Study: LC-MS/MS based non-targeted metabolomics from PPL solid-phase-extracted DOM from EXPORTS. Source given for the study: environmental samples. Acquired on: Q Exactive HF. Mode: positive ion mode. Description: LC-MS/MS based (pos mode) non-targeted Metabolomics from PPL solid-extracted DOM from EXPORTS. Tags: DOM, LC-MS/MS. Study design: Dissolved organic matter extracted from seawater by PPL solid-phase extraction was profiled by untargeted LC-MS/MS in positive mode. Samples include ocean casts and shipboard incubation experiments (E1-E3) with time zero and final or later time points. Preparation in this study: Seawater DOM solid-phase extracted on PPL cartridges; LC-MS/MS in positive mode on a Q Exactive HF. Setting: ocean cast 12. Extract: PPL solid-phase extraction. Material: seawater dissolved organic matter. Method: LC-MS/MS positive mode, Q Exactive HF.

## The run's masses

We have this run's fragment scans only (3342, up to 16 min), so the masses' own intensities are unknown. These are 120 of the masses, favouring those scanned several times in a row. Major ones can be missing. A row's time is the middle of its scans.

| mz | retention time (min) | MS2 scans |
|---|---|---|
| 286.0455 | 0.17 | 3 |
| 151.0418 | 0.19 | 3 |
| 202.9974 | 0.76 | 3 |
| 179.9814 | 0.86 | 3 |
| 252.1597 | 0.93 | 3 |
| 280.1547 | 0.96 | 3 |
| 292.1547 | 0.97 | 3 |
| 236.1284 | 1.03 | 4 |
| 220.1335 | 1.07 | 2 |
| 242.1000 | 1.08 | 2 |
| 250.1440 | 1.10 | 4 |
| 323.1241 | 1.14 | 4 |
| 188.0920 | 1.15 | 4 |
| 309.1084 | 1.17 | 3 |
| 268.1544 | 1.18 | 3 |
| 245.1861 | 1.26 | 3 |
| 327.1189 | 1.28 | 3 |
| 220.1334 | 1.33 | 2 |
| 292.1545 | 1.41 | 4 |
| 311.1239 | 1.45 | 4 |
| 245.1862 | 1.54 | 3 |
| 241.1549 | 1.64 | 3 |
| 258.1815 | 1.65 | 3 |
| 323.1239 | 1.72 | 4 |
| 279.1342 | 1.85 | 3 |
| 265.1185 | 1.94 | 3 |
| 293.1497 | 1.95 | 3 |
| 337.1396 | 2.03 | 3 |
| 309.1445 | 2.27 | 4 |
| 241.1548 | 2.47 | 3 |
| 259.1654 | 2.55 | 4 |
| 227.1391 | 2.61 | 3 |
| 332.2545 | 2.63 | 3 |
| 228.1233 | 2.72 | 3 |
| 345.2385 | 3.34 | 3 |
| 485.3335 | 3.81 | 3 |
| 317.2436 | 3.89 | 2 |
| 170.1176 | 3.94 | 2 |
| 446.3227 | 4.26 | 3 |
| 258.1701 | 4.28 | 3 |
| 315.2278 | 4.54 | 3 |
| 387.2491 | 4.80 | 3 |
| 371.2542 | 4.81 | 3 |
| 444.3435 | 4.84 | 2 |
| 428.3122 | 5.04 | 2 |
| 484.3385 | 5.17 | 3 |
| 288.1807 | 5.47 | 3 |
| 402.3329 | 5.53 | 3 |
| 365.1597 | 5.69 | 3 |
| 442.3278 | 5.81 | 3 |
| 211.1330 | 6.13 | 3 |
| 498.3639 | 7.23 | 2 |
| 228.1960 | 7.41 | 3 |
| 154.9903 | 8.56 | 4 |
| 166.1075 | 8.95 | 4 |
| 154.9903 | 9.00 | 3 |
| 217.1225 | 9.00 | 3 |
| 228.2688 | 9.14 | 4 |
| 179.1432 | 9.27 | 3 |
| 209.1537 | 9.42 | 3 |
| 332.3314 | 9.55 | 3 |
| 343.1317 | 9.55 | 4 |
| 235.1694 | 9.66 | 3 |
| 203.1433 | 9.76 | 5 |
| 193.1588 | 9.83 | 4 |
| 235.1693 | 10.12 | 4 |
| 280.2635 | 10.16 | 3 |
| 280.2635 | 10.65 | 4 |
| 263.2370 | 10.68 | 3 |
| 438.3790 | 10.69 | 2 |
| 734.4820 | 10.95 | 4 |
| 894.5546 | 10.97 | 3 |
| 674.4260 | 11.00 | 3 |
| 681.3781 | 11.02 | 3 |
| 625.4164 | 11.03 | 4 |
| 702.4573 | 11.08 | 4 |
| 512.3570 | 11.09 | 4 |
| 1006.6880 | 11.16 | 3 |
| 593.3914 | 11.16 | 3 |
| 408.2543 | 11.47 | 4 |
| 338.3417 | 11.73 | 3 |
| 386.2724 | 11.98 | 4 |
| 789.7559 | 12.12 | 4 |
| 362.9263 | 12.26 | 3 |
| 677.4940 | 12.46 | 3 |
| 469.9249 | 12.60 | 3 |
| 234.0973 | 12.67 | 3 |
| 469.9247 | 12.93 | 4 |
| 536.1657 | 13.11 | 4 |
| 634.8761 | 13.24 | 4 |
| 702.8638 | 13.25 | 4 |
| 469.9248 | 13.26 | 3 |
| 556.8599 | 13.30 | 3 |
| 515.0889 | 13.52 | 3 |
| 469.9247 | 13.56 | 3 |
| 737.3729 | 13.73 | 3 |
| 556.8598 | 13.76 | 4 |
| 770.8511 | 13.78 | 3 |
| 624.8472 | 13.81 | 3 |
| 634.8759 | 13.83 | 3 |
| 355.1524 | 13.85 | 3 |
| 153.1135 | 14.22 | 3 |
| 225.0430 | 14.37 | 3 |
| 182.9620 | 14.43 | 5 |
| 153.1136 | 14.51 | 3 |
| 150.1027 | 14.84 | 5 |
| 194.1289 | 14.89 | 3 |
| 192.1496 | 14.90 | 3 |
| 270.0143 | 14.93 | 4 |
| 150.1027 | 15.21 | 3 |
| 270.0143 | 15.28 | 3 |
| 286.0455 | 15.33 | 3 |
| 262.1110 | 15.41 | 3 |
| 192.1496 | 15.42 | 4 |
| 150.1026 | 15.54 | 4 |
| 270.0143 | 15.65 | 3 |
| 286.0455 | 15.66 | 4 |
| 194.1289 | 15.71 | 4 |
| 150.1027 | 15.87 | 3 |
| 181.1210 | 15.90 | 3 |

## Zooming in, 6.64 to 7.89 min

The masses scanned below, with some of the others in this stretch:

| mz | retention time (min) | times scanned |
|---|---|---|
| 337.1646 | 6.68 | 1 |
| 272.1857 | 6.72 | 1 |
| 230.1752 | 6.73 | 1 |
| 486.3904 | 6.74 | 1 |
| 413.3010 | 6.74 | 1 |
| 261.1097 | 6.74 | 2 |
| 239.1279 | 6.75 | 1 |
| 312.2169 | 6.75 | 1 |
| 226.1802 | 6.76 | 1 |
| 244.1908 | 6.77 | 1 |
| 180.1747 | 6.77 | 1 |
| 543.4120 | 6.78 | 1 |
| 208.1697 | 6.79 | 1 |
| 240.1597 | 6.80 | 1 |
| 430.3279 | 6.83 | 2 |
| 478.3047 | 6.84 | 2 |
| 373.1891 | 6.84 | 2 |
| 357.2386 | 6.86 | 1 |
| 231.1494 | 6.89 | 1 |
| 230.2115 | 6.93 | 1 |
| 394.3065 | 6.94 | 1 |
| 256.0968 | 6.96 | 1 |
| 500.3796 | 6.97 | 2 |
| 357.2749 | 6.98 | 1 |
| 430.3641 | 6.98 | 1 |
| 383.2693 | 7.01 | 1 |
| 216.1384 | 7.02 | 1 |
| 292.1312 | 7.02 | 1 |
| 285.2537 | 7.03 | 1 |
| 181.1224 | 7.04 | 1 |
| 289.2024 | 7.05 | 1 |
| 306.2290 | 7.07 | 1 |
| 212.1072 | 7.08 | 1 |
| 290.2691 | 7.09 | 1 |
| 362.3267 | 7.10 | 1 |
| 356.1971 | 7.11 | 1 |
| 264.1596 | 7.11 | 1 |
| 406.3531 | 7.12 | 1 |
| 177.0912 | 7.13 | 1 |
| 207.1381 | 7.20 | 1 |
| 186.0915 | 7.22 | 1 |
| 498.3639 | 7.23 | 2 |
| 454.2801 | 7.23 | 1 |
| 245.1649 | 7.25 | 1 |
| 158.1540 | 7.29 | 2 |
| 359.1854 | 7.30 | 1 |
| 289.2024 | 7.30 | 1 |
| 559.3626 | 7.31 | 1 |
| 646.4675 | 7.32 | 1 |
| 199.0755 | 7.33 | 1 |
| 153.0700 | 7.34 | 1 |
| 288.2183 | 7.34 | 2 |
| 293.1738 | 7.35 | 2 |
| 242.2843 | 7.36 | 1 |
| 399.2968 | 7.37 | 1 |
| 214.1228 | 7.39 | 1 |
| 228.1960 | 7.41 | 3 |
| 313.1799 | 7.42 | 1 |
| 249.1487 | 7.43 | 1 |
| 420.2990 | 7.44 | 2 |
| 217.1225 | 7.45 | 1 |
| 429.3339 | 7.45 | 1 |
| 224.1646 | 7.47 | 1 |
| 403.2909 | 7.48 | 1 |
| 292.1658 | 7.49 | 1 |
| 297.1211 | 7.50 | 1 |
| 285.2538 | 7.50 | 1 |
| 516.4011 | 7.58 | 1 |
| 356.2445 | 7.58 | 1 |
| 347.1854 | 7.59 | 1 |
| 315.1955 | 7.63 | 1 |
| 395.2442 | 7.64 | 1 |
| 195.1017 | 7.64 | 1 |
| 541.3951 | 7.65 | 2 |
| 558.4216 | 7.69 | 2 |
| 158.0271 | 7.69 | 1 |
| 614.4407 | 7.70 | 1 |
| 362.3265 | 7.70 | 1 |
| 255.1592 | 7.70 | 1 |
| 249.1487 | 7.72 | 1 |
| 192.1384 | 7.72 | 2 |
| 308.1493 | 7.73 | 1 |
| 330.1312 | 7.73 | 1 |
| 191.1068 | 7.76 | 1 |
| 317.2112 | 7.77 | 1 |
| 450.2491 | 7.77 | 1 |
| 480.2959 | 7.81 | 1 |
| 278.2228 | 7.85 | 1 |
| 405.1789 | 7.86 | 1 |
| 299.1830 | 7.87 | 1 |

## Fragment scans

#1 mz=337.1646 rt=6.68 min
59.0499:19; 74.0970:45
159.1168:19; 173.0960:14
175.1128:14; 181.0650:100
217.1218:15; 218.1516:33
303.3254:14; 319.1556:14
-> Likely formula C18H24O6 ([M+H]+, ion C18H25O6+). Estimated probability 0.92.
Fragment ions: 319.1556 C18H23O5+ loss of H2O; 181.0650 C13H9O+; 175.1128 C12H15O+ loss of C6H10O5; 173.0960 C12H13O+ loss of C6H12O5; 159.1168 C12H15+ loss of C6H10O6; 59.0499 C3H7O+

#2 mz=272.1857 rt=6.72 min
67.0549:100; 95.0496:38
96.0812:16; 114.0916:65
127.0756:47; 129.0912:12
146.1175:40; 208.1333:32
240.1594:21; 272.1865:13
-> Likely formula C14H25NO4 ([M+H]+, ion C14H26NO4+). Estimated probability 0.88. Class: Fatty Acyls.
Fragment ions: 272.1865 precursor; 240.1594 C13H22NO3+ loss of CH4O; 208.1333 C12H18NO2+; 146.1175 C7H16NO2+ loss of C7H10O2; 129.0912 C7H13O2+ loss of C7H13NO2; 127.0756 C7H11O2+ loss of C7H15NO2; 114.0916 C6H12NO+ loss of C8H14O3; 96.0812 C6H10N+ loss of C8H16O4; 95.0496 C6H7O+ loss of C8H19NO3; 67.0549 C5H7+

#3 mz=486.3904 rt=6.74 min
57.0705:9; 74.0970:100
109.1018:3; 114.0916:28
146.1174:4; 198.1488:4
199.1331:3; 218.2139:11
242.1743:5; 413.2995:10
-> By mass alone: 114.0916 C6H12NO+, 74.0970 C4H12N+, 57.0705 C4H9+. Ranked ion formulas (unconfirmed): C26H52N3O5+ 0.43.

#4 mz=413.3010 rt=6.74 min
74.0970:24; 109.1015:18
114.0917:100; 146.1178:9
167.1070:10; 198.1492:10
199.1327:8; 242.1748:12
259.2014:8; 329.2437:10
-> The ion is C22H41N2O5+. Estimated probability 0.95.
Fragment ions: 329.2437 C17H33N2O4+ loss of C5H8O; 199.1327 C11H19O3+; 198.1492 C11H20NO2+; 167.1070 C10H15O2+; 146.1178 C7H16NO2+; 114.0917 C6H12NO+; 109.1015 C8H13+; 74.0970 C4H12N+

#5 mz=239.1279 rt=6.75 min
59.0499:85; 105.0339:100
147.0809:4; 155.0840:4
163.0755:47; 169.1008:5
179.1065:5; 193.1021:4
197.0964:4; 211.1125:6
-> Likely formula C13H18O4 ([M+H]+, ion C13H19O4+). Estimated probability 0.95.
Ranked candidates for C13H18O4 [M+H]+: 2-[2-(2-methoxyethoxy)ethoxy]-1-phenylethanone, COCCOCCOCC(=O)c1ccccc1 14%; 1-(2-hydroxypropoxy)propan-2-yl benzoate, CC(O)COCC(C)OC(=O)c1ccccc1 9%; none of these 77%
Fragment ions: 179.1065 C11H15O2+ loss of C2H4O2; 163.0755 C10H11O2+ loss of C3H8O2; 105.0339 C7H5O+ loss of C6H14O3; 59.0499 C3H7O+ loss of C10H12O3

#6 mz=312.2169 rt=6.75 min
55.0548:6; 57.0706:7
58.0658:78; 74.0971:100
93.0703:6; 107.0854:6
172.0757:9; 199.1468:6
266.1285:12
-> The ion is C17H30NO4+. Estimated probability 1.00.
Fragment ions: 107.0854 C8H11+; 93.0703 C7H9+; 57.0706 C4H9+; 55.0548 C4H7+

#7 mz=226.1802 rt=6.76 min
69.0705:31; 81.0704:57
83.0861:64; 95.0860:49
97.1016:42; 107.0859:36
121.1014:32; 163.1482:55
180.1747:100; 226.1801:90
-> The ion is C13H24NO2+. Estimated probability 1.00.
Fragment ions: 226.1801 precursor; 180.1747 C12H22N+ loss of CH2O2; 163.1482 C12H19+ loss of CH5NO2; 121.1014 C9H13+ loss of C4H11NO2; 107.0859 C8H11+ loss of C5H13NO2; 97.1016 C7H13+ loss of C6H11NO2; 95.0860 C7H11+ loss of C6H13NO2; 83.0861 C6H11+ loss of C7H13NO2; 81.0704 C6H9+ loss of C7H15NO2; 69.0705 C5H9+ loss of C8H15NO2

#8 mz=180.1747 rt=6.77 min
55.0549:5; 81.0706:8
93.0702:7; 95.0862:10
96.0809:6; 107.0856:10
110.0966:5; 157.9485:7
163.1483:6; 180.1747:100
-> The ion is C12H22N+. Estimated probability 1.00.
Fragment ions: 180.1747 precursor; 163.1483 C12H19+ loss of NH3; 110.0966 C7H12N+ loss of C5H10; 107.0856 C8H11+ loss of C4H11N; 96.0809 C6H10N+ loss of C6H12; 95.0862 C7H11+ loss of C5H11N; 93.0702 C7H9+ loss of C5H13N; 81.0706 C6H9+ loss of C6H13N; 55.0549 C4H7+ loss of C8H15N

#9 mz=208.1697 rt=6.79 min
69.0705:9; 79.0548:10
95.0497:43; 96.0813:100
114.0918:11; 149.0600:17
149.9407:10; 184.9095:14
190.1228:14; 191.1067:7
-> The ion is C13H22NO+. Estimated probability 0.95.
Fragment ions: 114.0918 C6H12NO+ loss of C7H10; 96.0813 C6H10N+ loss of C7H12O; 95.0497 C6H7O+ loss of C7H15N; 79.0548 C6H7+ loss of C7H15NO; 69.0705 C5H9+ loss of C8H13NO

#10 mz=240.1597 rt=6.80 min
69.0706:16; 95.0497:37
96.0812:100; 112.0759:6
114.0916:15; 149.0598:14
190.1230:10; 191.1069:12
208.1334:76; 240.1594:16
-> The ion is C13H22NO3+. Estimated probability 1.00.
Fragment ions: 240.1594 precursor; 208.1334 C12H18NO2+ loss of CH4O; 191.1069 C12H15O2+; 190.1230 C12H16NO+; 114.0916 C6H12NO+ loss of C7H10O2; 112.0759 C6H10NO+ loss of C7H12O2; 96.0812 C6H10N+ loss of C7H12O3; 95.0497 C6H7O+ loss of C7H15NO2; 69.0706 C5H9+ loss of C8H13NO3

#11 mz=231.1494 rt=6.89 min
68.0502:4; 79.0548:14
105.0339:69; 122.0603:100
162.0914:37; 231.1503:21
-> Likely formula C14H18N2O ([M+H]+, ion C14H19N2O+). Estimated probability 0.96. Class: Benzene and substituted derivatives.
Fragment ions: 231.1503 precursor; 162.0914 C10H12NO+ loss of C4H7N; 122.0603 C7H8NO+ loss of C7H11N; 105.0339 C7H5O+ loss of C7H14N2; 79.0548 C6H7+ loss of C8H12N2O

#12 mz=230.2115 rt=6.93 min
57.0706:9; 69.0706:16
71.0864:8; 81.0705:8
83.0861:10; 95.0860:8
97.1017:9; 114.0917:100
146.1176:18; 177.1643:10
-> The ion is C13H28NO2+. Estimated probability 1.00.
Fragment ions: 177.1643 C13H21+ loss of 2 H2O + NH3; 97.1017 C7H13+ loss of C6H15NO2; 95.0860 C7H11+; 83.0861 C6H11+ loss of C7H17NO2; 81.0705 C6H9+; 71.0864 C5H11+ loss of C8H17NO2; 69.0706 C5H9+ loss of C8H19NO2; 57.0706 C4H9+ loss of C9H19NO2

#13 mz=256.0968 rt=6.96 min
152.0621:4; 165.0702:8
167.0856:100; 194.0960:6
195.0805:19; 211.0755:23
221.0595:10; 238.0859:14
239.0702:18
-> The ion is C15H14NO3+. Estimated probability 1.00.
Fragment ions: 239.0702 C15H11O3+ loss of NH3; 221.0595 C15H9O2+ loss of H2O + NH3; 211.0755 C14H11O2+ loss of CH3NO; 195.0805 C14H11O+ loss of CH3NO2; 167.0856 C13H11+ loss of C2H3NO3; 165.0702 C13H9+ loss of C2H5NO3

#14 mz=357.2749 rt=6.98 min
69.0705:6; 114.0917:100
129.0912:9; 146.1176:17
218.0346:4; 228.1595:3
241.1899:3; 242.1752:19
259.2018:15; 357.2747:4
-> Likely formula C19H36N2O4 ([M+H]+, ion C19H37N2O4+). Estimated probability 0.95. Class: Fatty Acyls.
Fragment ions: 357.2747 precursor; 259.2018 C13H27N2O3+ loss of C6H10O; 242.1752 C13H24NO3+ loss of C6H13NO; 146.1176 C7H16NO2+; 129.0912 C7H13O2+; 114.0917 C6H12NO+; 69.0705 C5H9+

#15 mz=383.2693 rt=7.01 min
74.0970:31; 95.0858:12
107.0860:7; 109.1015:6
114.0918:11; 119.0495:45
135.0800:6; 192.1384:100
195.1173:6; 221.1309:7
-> The ion is C24H35N2O2+. Estimated probability 0.99. Class: Benzene and substituted derivatives.
Fragment ions: 195.1173 C15H15+ loss of C9H20N2O2; 192.1384 C12H18NO+ loss of C12H17NO; 135.0800 C9H11O+; 119.0495 C8H7O+; 114.0918 C6H12NO+; 109.1015 C8H13+; 107.0860 C8H11+; 95.0858 C7H11+; 74.0970 C4H12N+

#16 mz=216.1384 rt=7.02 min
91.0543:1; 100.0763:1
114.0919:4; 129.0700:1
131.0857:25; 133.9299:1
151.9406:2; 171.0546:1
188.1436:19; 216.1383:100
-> The ion is C14H18NO+. Estimated probability 0.97.
Fragment ions: 216.1383 precursor; 188.1436 C13H18N+ loss of CO; 131.0857 C10H11+ loss of C4H7NO; 114.0919 C6H12NO+ loss of C8H6; 100.0763 C5H10NO+ loss of C9H8; 91.0543 C7H7+ loss of C7H11NO

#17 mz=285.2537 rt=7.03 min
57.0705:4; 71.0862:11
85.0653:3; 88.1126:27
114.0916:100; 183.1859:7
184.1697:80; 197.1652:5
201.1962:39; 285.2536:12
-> Likely formula C16H32N2O2 ([M+H]+, ion C16H33N2O2+). Estimated probability 0.98. Class: Fatty Acyls.
Ranked candidates for C16H32N2O2 [M+H]+: CCCCCNC(=O)CCCCCNC(=O)CCCC (in silico) 10%; none of these 90%
Fragment ions: 285.2536 precursor; 201.1962 C11H25N2O+ loss of C5H8O; 197.1652 C11H21N2O+ loss of C5H12O; 184.1697 C11H22NO+ loss of C5H11NO; 183.1859 C11H23N2+ loss of C5H10O2; 114.0916 C6H12NO+ loss of C10H21NO; 88.1126 C5H14N+ loss of C11H19NO2; 71.0862 C5H11+; 57.0705 C4H9+

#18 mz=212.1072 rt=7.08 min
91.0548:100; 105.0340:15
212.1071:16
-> The ion is C14H14NO+. Estimated probability 1.00. Class: Benzene and substituted derivatives.
Fragment ions: 212.1071 precursor; 105.0340 C7H5O+ loss of C7H9N; 91.0548 C7H7+ loss of C7H7NO

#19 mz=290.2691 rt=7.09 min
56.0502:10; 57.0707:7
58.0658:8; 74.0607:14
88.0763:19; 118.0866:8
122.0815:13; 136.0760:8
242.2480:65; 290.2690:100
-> Likely formula C16H35NO3 ([M+H]+, ion C16H36NO3+). Estimated probability 0.89. Class: Organonitrogen compounds.
Ranked candidates for C16H35NO3 [M+H]+: N,N-bis(2-hydroxyethyl)dodecan-1-amine oxide, CCCCCCCCCCCC[N+]([O-])(CCO)CCO 49%; none of these 51%
Fragment ions: 290.2690 precursor; 242.2480 C15H32NO+ loss of CH4O2; 122.0815 C4H12NO3+ loss of C12H24; 118.0866 C5H12NO2+ loss of C11H24O; 88.0763 C4H10NO+; 74.0607 C3H8NO+; 58.0658 C3H8N+; 57.0707 C4H9+; 56.0502 C3H6N+

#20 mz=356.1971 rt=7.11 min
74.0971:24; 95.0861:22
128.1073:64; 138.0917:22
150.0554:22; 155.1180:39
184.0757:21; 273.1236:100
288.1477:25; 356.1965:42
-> Tentative composition C20H26N3O3+. Estimated probability 0.53.
Fragment ions: 356.1965 precursor; 288.1477 C16H20N2O3+•; 273.1236 C15H17N2O3+ loss of C5H9N; 184.0757 C12H10NO+ loss of C8H16N2O2; 155.1180 C8H15N2O+; 150.0554 C8H8NO2+; 138.0917 C8H12NO+; 128.1073 C7H14NO+; 95.0861 C7H11+; 74.0971 C4H12N+

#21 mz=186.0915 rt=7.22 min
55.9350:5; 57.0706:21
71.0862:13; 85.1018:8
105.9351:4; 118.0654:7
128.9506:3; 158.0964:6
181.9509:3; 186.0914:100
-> Tentative composition C12H12NO+.

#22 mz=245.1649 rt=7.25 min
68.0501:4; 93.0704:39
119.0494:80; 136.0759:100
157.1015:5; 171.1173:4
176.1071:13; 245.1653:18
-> The ion is C15H21N2O+. Estimated probability 0.91.
Fragment ions: 245.1653 precursor; 176.1071 C11H14NO+ loss of C4H7N; 157.1015 C12H13+ loss of C3H8N2O; 136.0759 C8H10NO+ loss of C7H11N; 119.0494 C8H7O+ loss of C7H14N2; 93.0704 C7H9+ loss of C8H12N2O

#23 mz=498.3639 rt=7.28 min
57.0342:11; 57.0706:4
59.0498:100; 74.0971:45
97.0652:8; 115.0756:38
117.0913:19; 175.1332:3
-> Tentative composition C24H52NO9+. The call may need more than this one scan. Estimated probability 0.78.
Fragment ions: 117.0913 C6H13O2+; 115.0756 C6H11O2+; 97.0652 C6H9O+; 59.0498 C3H7O+; 57.0706 C4H9+; 57.0342 C3H5O+

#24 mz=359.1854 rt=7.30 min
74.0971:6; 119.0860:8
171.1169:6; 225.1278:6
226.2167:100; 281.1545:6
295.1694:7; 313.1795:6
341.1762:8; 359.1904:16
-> Likely formula C21H26O5 ([M+H]+, ion C21H27O5+). Much of the strong signal is not assigned to this ion.

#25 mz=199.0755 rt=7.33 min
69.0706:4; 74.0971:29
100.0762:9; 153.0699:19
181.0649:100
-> Likely formula C13H10O2 ([M+H]+, ion C13H11O2+). Estimated probability 0.99.
Ranked candidates for C13H10O2 [M+H]+: Xanthydrol, OC1c2ccccc2Oc2ccccc21 5%; 4-phenylbenzoic-acid, O=C(O)c1ccc(-c2ccccc2)cc1 4%; 2-phenylbenzoic acid, O=C(O)c1ccccc1-c1ccccc1 3%; none of these 88%
Fragment ions: 181.0649 C13H9O+ loss of H2O; 153.0699 C12H9+ loss of CH2O2

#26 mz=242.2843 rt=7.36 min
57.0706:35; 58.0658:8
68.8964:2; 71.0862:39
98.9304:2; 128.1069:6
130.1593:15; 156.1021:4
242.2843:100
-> The ion is C16H36N+. Estimated probability 1.00. Class: Organonitrogen compounds.
Fragment ions: 242.2843 precursor; 130.1593 C8H20N+ loss of C8H16; 71.0862 C5H11+ loss of C11H25N; 58.0658 C3H8N+ loss of C13H28; 57.0706 C4H9+ loss of C12H27N

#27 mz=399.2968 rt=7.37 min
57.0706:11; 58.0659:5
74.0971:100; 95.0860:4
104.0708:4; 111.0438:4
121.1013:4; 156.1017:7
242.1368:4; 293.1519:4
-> By mass alone: 74.0971 C4H12N+. Ranked ion formulas (unconfirmed): C20H39N4O4+ 0.28.

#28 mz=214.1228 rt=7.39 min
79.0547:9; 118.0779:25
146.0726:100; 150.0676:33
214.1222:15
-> The ion is C14H16NO+. Estimated probability 0.93.
Fragment ions: 214.1222 precursor; 146.0726 C10H10O+•; 118.0779 C9H10+•; 79.0547 C6H7+ loss of C8H9NO

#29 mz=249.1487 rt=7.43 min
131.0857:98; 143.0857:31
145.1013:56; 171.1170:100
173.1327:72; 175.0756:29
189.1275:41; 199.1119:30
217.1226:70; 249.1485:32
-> Likely formula C15H20O3 ([M+H]+, ion C15H21O3+). Estimated probability 0.73.
Fragment ions: 249.1485 precursor; 217.1226 C14H17O2+ loss of CH4O; 199.1119 C14H15O+; 189.1275 C13H17O+ loss of C2H4O2; 175.0756 C11H11O2+ loss of C4H10O; 173.1327 C13H17+ loss of C2H4O3; 171.1170 C13H15+ loss of C2H6O3; 145.1013 C11H13+ loss of C4H8O3; 143.0857 C11H11+ loss of C4H10O3; 131.0857 C10H11+ loss of C5H10O3

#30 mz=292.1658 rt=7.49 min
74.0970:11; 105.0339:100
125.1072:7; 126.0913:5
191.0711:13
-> Tentative composition C15H22N3O3+. Estimated probability 0.56.
Fragment ions: 191.0711 C11H11O3+ loss of C4H11N3; 126.0913 C7H12NO+ loss of C8H10N2O2; 125.1072 C7H13N2+ loss of C8H9NO3; 105.0339 C7H5O+ loss of C8H17N3O2; 74.0970 C4H12N+

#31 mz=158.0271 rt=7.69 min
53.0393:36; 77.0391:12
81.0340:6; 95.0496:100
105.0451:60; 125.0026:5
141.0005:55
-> Putatively Benzenesulfonamide (C6H7NO2S, [M+H]+): N=S(=O)(O)c1ccccc1.
Fragment ions: 141.0005 C6H5O2S+ loss of NH3; 95.0496 C6H7O+ loss of HNOS; 81.0340 C5H5O+ loss of CH3NOS; 77.0391 C6H5+ phenyl; 53.0393 C4H5+ loss of C2H3NO2S

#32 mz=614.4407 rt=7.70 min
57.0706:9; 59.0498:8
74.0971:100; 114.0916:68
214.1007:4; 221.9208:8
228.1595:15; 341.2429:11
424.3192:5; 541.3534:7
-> By mass alone: 114.0916 C6H12NO+, 74.0971 C4H12N+, 59.0498 C3H7O+, 57.0706 C4H9+.

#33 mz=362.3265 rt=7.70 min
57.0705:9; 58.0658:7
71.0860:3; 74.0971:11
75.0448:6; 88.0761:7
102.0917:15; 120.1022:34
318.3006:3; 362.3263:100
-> The ion is C20H44NO4+. Estimated probability 1.00. Class: Organonitrogen compounds.
Fragment ions: 362.3263 precursor; 318.3006 C18H40NO3+ loss of C2H4O; 120.1022 C5H14NO2+; 102.0917 C5H12NO+; 88.0761 C4H10NO+; 75.0448 C3H7O2+; 74.0971 C4H12N+; 71.0860 C5H11+; 58.0658 C3H8N+; 57.0705 C4H9+

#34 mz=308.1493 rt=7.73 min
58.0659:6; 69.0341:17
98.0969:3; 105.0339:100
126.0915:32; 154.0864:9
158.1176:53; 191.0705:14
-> The ion is C16H22NO5+. Estimated probability 0.99. Class: Carboxylic acids and derivatives.
Fragment ions: 191.0705 C11H11O3+ loss of C5H11NO2; 158.1176 C8H16NO2+ loss of C8H6O3; 154.0864 C8H12NO2+ loss of C8H10O3; 126.0915 C7H12NO+ loss of C9H10O4; 105.0339 C7H5O+; 69.0341 C4H5O+; 58.0659 C3H8N+

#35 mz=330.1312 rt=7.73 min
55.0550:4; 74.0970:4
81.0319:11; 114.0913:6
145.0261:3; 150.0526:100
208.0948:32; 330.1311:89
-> Tentative composition C16H21NNaO5+. Estimated probability 0.68.
Fragment ions: 330.1311 precursor; 208.0948 C9H15NNaO3+ loss of C7H6O2; 150.0526 C6H9NNaO2+ loss of C10H12O3; 114.0913 C6H12NO+; 81.0319 C3H6NaO+

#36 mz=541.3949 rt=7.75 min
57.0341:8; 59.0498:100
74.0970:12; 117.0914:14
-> C27H56O10, seen as [M+H]+. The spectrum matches PPG (9), CC(O)COC(C)COC(C)COC(C)COC(C)COC(C)COC(C)COC(C)COC(C)CO (MSI level 2). Belongs to Organic oxygen compounds > Organooxygen compounds.
Fragment ions: 117.0914 C6H13O2+; 59.0498 C3H7O+; 57.0341 C3H5O+

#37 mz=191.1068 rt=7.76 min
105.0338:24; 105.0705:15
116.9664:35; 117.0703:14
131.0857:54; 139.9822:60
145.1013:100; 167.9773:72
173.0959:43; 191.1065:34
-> The ion is C12H15O2+. Estimated probability 1.00.
Ranked candidates for C12H14O2 [M+H]+: Ligustilide, CCCC=C1OC(=O)C2=C1CCC=C2 14%; none of these 86%
Fragment ions: 191.1065 precursor; 173.0959 C12H13O+ loss of H2O; 145.1013 C11H13+ loss of CH2O2; 131.0857 C10H11+ loss of C2H4O2; 117.0703 C9H9+ loss of C3H6O2; 105.0705 C8H9+ loss of C4H6O2; 105.0338 C7H5O+ loss of C5H10O

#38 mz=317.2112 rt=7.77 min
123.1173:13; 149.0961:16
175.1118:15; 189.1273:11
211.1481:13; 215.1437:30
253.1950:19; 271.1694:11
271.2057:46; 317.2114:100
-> The ion is C20H29O3+. Estimated probability 1.00.
Ranked candidates: C=CC1(C)C=C2C(=O)CC3C(C)(C(=O)O)CCCC3(C)C2CC1 as [M+H]+ 11%; CC(C)C1C=CC2=C(CCC3C(C)(C(=O)O)CCCC23C)C1=O as [M+H]+ 10%; C=CC1(C)CCC2=C(CCC3C(C)(C(=O)O)CCCC23C)C1=O as [M+H]+ 7%; CC(C)C1(O)C=C2C(=O)CC3C(C)(C(=O)O)CCCC3(C)C2CC1 as [M+H-H2O]+ 5%; none of these 67%
Fragment ions: 317.2114 precursor; 271.2057 C19H27O+ loss of CH2O2; 271.1694 C18H23O2+ loss of C2H6O; 253.1950 C19H25+ loss of CH2O2 + H2O; 215.1437 C15H19O+ loss of C5H10O2; 211.1481 C16H19+ loss of C4H10O3; 189.1273 C13H17O+ loss of C7H12O2; 175.1118 C12H15O+ loss of C8H14O2; 149.0961 C10H13O+ loss of C10H16O2; 123.1173 C9H15+ loss of C11H14O3

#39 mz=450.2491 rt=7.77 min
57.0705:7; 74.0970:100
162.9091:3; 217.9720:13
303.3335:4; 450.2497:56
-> By mass alone: 74.0970 C4H12N+, 57.0705 C4H9+.

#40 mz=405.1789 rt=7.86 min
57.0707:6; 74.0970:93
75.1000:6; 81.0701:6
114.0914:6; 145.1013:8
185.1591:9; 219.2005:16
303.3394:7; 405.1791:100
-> Likely formula C22H26N2O4 ([M+Na]+, ion C22H26N2NaO4+). This ion alone may not settle the call. Estimated probability 0.90.
Fragment ions: 405.1791 precursor; 145.1013 C11H13+; 114.0914 C6H12NO+; 81.0701 C6H9+; 74.0970 C4H12N+; 57.0707 C4H9+

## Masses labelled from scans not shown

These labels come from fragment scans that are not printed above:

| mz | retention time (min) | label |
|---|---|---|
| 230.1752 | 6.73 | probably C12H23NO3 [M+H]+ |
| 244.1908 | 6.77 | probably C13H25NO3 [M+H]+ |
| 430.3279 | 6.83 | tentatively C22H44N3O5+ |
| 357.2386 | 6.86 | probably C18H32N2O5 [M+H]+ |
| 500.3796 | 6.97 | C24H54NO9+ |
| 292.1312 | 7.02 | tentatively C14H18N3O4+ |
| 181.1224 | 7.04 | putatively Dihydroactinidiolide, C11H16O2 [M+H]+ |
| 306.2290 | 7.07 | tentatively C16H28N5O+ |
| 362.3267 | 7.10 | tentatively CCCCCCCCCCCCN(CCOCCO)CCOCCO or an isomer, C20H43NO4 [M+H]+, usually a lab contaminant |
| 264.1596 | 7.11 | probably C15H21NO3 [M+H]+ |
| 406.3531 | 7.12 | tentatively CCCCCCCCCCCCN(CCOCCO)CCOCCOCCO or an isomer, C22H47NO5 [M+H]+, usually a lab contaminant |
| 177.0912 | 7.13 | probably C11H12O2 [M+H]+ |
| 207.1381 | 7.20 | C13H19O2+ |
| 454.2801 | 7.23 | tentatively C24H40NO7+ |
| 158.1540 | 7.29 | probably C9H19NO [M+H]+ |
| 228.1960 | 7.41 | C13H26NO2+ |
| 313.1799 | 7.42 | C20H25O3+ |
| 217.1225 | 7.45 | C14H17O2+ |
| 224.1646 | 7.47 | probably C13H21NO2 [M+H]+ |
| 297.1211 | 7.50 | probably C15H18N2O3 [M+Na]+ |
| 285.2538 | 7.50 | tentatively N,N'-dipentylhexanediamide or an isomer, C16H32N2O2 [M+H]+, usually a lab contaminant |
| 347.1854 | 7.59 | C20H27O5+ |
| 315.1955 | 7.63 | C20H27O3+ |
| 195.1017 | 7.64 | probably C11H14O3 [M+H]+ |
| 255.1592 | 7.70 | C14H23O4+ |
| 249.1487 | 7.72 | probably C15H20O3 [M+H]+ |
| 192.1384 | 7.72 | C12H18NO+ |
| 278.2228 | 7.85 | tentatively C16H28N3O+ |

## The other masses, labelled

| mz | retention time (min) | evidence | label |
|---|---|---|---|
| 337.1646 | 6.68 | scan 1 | probably C18H24O6 [M+H]+ |
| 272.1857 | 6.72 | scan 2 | probably C14H25NO4 [M+H]+ |
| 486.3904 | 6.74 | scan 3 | unknown |
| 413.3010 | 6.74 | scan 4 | C22H41N2O5+ |
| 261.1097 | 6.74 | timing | probably [M+Na]+ of the molecule that gives 239.1279 (C13H18O4) |
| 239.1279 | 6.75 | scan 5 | probably C13H18O4 [M+H]+ |
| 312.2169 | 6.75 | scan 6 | C17H30NO4+ |
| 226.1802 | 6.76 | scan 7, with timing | probably [M+H-H2O]+ of the molecule that gives 244.1908 (C13H25NO3) |
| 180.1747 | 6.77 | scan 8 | C12H22N+ |
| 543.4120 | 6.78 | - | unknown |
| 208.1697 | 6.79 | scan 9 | C13H22NO+ |
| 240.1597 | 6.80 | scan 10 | C13H22NO3+ |
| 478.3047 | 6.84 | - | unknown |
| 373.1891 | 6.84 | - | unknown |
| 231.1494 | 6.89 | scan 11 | probably C14H18N2O [M+H]+ |
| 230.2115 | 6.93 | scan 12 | C13H28NO2+ |
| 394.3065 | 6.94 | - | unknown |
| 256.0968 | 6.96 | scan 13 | C15H14NO3+ |
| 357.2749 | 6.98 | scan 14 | probably C19H36N2O4 [M+H]+ |
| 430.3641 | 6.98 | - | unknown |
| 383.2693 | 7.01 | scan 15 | C24H35N2O2+ |
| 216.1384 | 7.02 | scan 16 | C14H18NO+ |
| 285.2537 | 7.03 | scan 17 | probably C16H32N2O2 [M+H]+ |
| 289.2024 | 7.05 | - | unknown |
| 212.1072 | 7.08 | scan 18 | C14H14NO+ |
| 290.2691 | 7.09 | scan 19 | probably C16H35NO3 [M+H]+ |
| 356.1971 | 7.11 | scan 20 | tentatively C20H26N3O3+ |
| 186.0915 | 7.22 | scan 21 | tentatively C12H12NO+ |
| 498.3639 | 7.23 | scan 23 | tentatively C24H52NO9+ |
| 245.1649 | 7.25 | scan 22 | C15H21N2O+ |
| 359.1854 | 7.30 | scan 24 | probably C21H26O5 [M+H]+ (the spectrum may be mixed) |
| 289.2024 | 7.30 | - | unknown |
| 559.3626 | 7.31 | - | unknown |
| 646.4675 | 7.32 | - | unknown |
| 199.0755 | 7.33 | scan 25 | probably C13H10O2 [M+H]+ |
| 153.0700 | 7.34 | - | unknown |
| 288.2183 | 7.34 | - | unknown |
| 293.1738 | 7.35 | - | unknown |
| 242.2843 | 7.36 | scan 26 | C16H36N+ |
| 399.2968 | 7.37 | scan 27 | unknown |
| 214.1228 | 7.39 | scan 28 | C14H16NO+ |
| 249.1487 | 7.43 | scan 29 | probably C15H20O3 [M+H]+ |
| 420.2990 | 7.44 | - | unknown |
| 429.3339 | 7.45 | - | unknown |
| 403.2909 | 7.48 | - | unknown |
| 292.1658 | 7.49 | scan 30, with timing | probably [M+NH4]+ of the molecule that gives 297.1211 (C15H18N2O3) |
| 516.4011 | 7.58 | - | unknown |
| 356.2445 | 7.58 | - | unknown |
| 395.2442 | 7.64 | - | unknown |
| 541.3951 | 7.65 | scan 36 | putatively PPG (9), C27H56O10 [M+H]+, usually a lab contaminant |
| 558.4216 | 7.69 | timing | probably [M+NH4]+ of the molecule that gives 541.3951 (putatively PPG (9)), usually a lab contaminant |
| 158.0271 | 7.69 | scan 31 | putatively Benzenesulfonamide, C6H7NO2S [M+H]+ |
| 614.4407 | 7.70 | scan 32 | unknown |
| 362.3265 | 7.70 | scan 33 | C20H44NO4+ |
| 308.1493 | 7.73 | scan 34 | C16H22NO5+ |
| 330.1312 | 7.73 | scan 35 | tentatively C16H21NNaO5+ |
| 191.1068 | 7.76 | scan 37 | C12H15O2+ |
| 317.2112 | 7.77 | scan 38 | C20H29O3+ |
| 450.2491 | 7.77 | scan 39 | unknown |
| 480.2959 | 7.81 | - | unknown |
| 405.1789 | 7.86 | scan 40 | probably C22H26N2O4 [M+Na]+ |
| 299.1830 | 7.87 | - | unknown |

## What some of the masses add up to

- At 6.75 min, 2 masses probably come from one molecule, C13H18O4: 239.1279 [M+H]+ and 261.1097 [M+Na]+.
- At 6.77 min, 2 masses probably come from one molecule, C13H25NO3: 244.1908 [M+H]+ and 226.1802 [M+H-H2O]+.
- At 7.50 min, 2 masses probably come from one molecule, C15H18N2O3: 297.1211 [M+Na]+ and 292.1658 [M+NH4]+.
- At 7.65 min, 2 masses probably come from one molecule, putatively PPG (9) (C27H56O10), usually a lab contaminant: 541.3951 [M+H]+ and 558.4216 [M+NH4]+.